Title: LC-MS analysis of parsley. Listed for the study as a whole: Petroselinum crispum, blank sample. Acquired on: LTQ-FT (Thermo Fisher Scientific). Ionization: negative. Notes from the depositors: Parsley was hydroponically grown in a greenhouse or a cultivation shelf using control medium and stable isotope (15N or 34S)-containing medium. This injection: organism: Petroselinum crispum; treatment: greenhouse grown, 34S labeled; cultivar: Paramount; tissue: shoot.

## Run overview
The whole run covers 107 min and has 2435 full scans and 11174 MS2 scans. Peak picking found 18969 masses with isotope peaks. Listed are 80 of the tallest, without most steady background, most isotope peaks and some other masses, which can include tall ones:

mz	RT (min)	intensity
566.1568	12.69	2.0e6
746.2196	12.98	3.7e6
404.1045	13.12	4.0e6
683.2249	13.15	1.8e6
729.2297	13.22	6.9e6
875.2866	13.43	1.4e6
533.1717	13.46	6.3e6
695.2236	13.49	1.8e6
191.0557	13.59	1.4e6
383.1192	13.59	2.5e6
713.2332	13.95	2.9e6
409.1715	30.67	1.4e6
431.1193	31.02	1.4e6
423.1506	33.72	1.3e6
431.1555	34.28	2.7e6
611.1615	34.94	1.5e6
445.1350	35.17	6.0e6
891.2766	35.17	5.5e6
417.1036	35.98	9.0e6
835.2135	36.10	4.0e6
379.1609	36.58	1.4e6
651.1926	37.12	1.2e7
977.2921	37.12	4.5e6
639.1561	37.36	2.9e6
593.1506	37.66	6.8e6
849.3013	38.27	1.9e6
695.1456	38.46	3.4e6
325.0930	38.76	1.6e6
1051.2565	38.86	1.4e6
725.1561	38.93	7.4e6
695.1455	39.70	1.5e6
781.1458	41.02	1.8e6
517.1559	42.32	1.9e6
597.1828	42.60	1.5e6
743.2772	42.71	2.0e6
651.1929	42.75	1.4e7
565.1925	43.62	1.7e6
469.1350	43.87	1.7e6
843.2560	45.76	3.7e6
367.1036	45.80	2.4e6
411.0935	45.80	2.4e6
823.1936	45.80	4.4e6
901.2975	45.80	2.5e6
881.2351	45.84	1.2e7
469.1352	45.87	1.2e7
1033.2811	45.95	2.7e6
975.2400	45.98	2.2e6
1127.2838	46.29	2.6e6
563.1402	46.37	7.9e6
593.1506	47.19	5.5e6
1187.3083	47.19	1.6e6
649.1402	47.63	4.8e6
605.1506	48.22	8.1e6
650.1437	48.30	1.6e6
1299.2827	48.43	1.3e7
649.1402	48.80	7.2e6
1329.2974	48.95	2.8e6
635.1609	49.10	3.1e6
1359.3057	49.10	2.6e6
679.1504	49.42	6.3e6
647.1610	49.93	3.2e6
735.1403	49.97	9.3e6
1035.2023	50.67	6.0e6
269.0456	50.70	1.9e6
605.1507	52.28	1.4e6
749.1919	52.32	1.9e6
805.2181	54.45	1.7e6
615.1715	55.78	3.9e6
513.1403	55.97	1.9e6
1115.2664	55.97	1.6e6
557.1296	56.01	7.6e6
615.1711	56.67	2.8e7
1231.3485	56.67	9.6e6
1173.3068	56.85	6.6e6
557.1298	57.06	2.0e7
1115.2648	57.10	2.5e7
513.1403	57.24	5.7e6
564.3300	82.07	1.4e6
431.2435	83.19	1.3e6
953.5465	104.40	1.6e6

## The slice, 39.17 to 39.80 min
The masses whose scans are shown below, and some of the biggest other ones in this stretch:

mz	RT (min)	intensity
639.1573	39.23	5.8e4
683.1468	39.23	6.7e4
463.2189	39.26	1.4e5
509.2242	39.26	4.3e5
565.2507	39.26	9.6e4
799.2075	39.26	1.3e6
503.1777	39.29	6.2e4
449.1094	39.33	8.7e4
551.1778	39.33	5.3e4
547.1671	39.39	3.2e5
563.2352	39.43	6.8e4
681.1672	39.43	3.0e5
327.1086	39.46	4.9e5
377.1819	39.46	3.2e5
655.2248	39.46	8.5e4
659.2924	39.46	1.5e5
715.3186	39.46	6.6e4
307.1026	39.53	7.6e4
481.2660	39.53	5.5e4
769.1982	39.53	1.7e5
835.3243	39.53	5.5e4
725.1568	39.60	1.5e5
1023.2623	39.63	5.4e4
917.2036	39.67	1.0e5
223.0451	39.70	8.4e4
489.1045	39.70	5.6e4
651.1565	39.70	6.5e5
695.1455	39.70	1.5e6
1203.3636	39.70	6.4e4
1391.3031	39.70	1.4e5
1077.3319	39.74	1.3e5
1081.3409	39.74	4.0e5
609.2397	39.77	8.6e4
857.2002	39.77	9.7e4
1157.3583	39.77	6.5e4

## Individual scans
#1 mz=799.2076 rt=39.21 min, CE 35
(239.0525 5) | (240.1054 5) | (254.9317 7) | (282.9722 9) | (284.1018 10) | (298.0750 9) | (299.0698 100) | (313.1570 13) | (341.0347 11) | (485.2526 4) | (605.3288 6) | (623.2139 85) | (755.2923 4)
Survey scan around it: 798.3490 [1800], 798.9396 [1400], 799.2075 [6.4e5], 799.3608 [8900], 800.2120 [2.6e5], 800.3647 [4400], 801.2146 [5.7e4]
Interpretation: Best ion formula, uncertain: C38H39O19-. A better scan would help confirm this.

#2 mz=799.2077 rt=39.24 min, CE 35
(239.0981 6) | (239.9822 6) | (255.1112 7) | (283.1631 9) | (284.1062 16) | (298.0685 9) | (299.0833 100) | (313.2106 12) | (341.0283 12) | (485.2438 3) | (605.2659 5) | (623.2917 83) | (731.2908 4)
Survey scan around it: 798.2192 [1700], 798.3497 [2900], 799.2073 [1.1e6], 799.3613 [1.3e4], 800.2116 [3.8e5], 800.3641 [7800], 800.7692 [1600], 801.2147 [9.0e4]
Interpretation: Best ion formula, uncertain: C38H39O19-. A better scan would help confirm this. Much of the strong signal is not assigned to this ion.

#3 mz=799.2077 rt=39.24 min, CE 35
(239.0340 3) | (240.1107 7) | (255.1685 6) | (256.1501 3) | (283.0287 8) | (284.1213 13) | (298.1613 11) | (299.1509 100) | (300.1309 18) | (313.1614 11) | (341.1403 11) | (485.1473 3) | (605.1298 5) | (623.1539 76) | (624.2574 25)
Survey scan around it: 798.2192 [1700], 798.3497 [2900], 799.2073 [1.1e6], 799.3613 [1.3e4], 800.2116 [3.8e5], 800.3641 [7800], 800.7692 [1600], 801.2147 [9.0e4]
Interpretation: Best ion formula, uncertain: C38H39O19-. Confidence 0.79.
Chance of each structure for C38H40O19 [M-H]-: 10% COc1cc(C=CC(=O)OCC2OC(Oc3c(-c4ccc(O)c(OC)c4)oc4cc(O)cc(O)c4c3=O)C(OC3OC(C)C(O)C(O)C3O)C(O)C2O)ccc1O; 8% isoscoparin 2''-[6-(E)-feruloylglucoside], COc1cc(C=CC(=O)OCC2OC(OC3C(c4c(O)cc5oc(-c6ccc(O)c(OC)c6)cc(=O)c5c4O)OC(CO)C(O)C3O)C(O)C(O)C2O)ccc1O; 7% CCC1OC(Oc2c(-c3ccc(O)c(O)c3)oc3cc(O)cc(O)c3c2=O)C(OC2OC(COC(=O)C=Cc3ccc(O)c(OC)c3)C(O)C(O)C2O)C(O)C1O; 4% Isorhamnetin 3-(3'''-ferulylrobinobioside), COc1cc(C=CC(=O)OC2C(O)C(C)OC(OCC3OC(Oc4c(-c5ccc(O)c(OC)c5)oc5cc(O)cc(O)c5c4=O)C(O)C(O)C3O)C2O)ccc1O; 71% something else
Fragment ions: 284.1213 = C21H16O-•; 299.1509 = C15H23O6-; 341.1403 = C20H21O5-; 605.1298 = C31H25O13-; 623.1539 = C35H27O11-

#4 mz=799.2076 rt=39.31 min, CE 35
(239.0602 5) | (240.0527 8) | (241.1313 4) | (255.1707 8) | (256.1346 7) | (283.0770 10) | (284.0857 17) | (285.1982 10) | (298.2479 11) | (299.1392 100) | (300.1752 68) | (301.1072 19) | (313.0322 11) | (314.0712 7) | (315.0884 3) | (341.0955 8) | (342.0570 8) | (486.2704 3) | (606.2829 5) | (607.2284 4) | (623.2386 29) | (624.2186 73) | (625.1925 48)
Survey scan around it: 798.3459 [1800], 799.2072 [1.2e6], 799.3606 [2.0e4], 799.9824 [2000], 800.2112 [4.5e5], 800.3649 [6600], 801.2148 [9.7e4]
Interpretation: Best ion formula, uncertain: C38H39O19-. A better scan would help confirm this.

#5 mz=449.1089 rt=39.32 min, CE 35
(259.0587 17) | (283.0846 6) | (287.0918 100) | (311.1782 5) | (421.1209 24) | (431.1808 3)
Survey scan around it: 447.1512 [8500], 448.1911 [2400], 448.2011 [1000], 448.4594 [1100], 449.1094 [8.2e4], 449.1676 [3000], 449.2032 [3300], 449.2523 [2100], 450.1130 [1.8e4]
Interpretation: Best ion formula, uncertain: C21H21O11-. Confidence 0.74.
Fragment ions: 287.0918 = C16H15O5-

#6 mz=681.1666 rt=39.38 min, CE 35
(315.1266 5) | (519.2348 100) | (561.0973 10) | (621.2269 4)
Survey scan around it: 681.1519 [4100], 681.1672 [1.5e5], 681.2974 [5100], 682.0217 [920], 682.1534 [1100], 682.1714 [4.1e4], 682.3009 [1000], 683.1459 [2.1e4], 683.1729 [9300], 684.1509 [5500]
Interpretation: Composition C30H33O18-; not identified further. A better scan would help confirm this. Much of the strong signal is not assigned to this ion.

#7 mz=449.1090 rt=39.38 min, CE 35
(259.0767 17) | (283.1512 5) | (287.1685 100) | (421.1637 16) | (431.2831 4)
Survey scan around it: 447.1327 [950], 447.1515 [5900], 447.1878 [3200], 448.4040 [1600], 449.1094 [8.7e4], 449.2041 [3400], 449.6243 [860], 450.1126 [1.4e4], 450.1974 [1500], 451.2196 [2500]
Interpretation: Best ion formula, uncertain: C21H21O11-. A better scan would help confirm this. Much of the strong signal is not assigned to this ion.

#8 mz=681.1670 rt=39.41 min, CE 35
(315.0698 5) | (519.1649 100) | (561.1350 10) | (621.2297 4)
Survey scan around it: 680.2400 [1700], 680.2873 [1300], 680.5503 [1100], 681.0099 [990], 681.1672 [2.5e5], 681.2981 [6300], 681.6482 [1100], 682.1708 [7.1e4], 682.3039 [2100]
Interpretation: Likely formula C30H34O18 ([M-H]-, ion C30H33O18-). A better scan would help confirm this. Confidence 0.74.

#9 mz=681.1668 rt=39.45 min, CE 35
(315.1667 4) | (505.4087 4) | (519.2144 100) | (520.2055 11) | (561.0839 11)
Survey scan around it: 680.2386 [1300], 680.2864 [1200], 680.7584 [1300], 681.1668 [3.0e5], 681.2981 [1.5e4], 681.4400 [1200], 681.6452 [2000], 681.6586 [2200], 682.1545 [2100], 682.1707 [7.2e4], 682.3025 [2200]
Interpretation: Composition C30H33O18-; not identified further. A better scan would help confirm this. Much of the strong signal is not assigned to this ion.

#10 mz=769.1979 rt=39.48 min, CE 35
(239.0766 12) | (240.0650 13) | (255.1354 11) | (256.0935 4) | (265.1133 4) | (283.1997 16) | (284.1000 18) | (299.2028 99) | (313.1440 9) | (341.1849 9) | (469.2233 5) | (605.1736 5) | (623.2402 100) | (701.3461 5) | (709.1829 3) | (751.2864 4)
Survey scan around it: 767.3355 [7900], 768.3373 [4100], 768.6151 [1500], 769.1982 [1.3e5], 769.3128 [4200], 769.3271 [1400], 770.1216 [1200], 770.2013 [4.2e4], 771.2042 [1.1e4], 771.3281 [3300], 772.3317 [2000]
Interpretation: Best ion formula, uncertain: C37H37O18-. A better scan would help confirm this. Much of the strong signal is not assigned to this ion.

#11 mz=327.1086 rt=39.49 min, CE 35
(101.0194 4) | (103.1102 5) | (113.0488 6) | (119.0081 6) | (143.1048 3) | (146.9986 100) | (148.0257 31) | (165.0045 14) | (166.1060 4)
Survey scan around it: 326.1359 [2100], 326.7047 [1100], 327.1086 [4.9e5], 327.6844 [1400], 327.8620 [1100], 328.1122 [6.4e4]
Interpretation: Composition C15H19O8-; not identified further. A better scan would help confirm this. Much of the strong signal is not assigned to this ion.

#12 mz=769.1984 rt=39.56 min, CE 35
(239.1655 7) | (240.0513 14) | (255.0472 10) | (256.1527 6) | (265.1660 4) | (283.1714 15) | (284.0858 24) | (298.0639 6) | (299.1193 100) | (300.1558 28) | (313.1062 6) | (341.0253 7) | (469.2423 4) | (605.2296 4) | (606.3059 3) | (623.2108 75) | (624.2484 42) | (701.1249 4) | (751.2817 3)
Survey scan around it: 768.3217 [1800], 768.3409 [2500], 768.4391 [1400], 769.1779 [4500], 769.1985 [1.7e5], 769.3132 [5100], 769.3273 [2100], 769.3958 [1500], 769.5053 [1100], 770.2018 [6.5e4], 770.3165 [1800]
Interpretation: Best ion formula, uncertain: C37H37O18-. A better scan would help confirm this. Much of the strong signal is not assigned to this ion.

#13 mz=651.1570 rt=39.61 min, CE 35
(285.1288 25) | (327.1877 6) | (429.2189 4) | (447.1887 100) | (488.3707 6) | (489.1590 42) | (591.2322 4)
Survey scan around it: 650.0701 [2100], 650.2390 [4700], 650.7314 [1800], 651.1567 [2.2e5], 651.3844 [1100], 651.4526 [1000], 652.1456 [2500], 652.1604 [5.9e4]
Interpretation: Composition C29H31O17-; not identified further. A better scan would help confirm this. Much of the strong signal is not assigned to this ion.

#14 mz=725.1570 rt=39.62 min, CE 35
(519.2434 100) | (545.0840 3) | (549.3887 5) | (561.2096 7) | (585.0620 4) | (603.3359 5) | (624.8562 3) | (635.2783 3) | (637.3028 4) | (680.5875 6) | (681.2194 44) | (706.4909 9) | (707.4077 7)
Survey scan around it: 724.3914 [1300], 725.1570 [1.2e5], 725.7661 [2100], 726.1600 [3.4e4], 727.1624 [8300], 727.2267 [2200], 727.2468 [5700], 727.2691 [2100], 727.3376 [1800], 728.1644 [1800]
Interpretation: Best ion formula, uncertain: C31H33O20-. A better scan would help confirm this. Much of the strong signal is not assigned to this ion.

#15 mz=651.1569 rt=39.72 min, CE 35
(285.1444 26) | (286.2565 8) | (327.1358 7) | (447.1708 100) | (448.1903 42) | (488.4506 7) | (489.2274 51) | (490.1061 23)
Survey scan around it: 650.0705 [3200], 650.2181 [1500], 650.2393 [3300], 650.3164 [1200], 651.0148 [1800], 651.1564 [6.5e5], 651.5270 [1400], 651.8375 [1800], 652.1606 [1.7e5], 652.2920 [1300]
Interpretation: Composition C29H31O17-; not identified further. A better scan would help confirm this. Much of the strong signal is not assigned to this ion.

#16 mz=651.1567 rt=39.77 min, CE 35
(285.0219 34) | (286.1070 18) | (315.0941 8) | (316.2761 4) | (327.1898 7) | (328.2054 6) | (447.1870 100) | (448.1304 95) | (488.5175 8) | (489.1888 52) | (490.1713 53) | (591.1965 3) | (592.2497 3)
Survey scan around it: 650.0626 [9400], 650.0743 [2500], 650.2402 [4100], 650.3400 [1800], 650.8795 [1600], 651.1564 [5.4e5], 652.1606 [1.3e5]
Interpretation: Composition C29H31O17-; not identified further. A better scan would help confirm this. Much of the strong signal is not assigned to this ion.

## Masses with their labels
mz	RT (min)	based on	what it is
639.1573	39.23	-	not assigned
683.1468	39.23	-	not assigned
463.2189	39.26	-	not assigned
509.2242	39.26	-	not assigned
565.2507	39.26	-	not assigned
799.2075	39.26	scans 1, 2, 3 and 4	tentatively C38H39O19-
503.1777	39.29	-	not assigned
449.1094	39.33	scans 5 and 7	tentatively C21H21O11-
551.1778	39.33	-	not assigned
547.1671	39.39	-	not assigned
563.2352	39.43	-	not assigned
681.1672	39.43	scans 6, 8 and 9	probably C30H34O18 [M-H]-
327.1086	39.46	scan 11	probably C15H19O8- (the spectrum may be mixed)
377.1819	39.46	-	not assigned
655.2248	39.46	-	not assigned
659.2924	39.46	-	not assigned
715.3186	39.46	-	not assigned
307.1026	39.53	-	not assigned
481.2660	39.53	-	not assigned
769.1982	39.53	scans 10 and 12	tentatively C37H37O18- (the spectrum may be mixed)
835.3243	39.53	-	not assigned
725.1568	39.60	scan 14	tentatively C31H33O20- (the spectrum may be mixed)
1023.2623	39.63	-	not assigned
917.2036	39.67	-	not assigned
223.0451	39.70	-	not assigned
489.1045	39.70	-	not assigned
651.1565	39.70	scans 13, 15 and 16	probably C29H31O17- (the spectrum may be mixed)
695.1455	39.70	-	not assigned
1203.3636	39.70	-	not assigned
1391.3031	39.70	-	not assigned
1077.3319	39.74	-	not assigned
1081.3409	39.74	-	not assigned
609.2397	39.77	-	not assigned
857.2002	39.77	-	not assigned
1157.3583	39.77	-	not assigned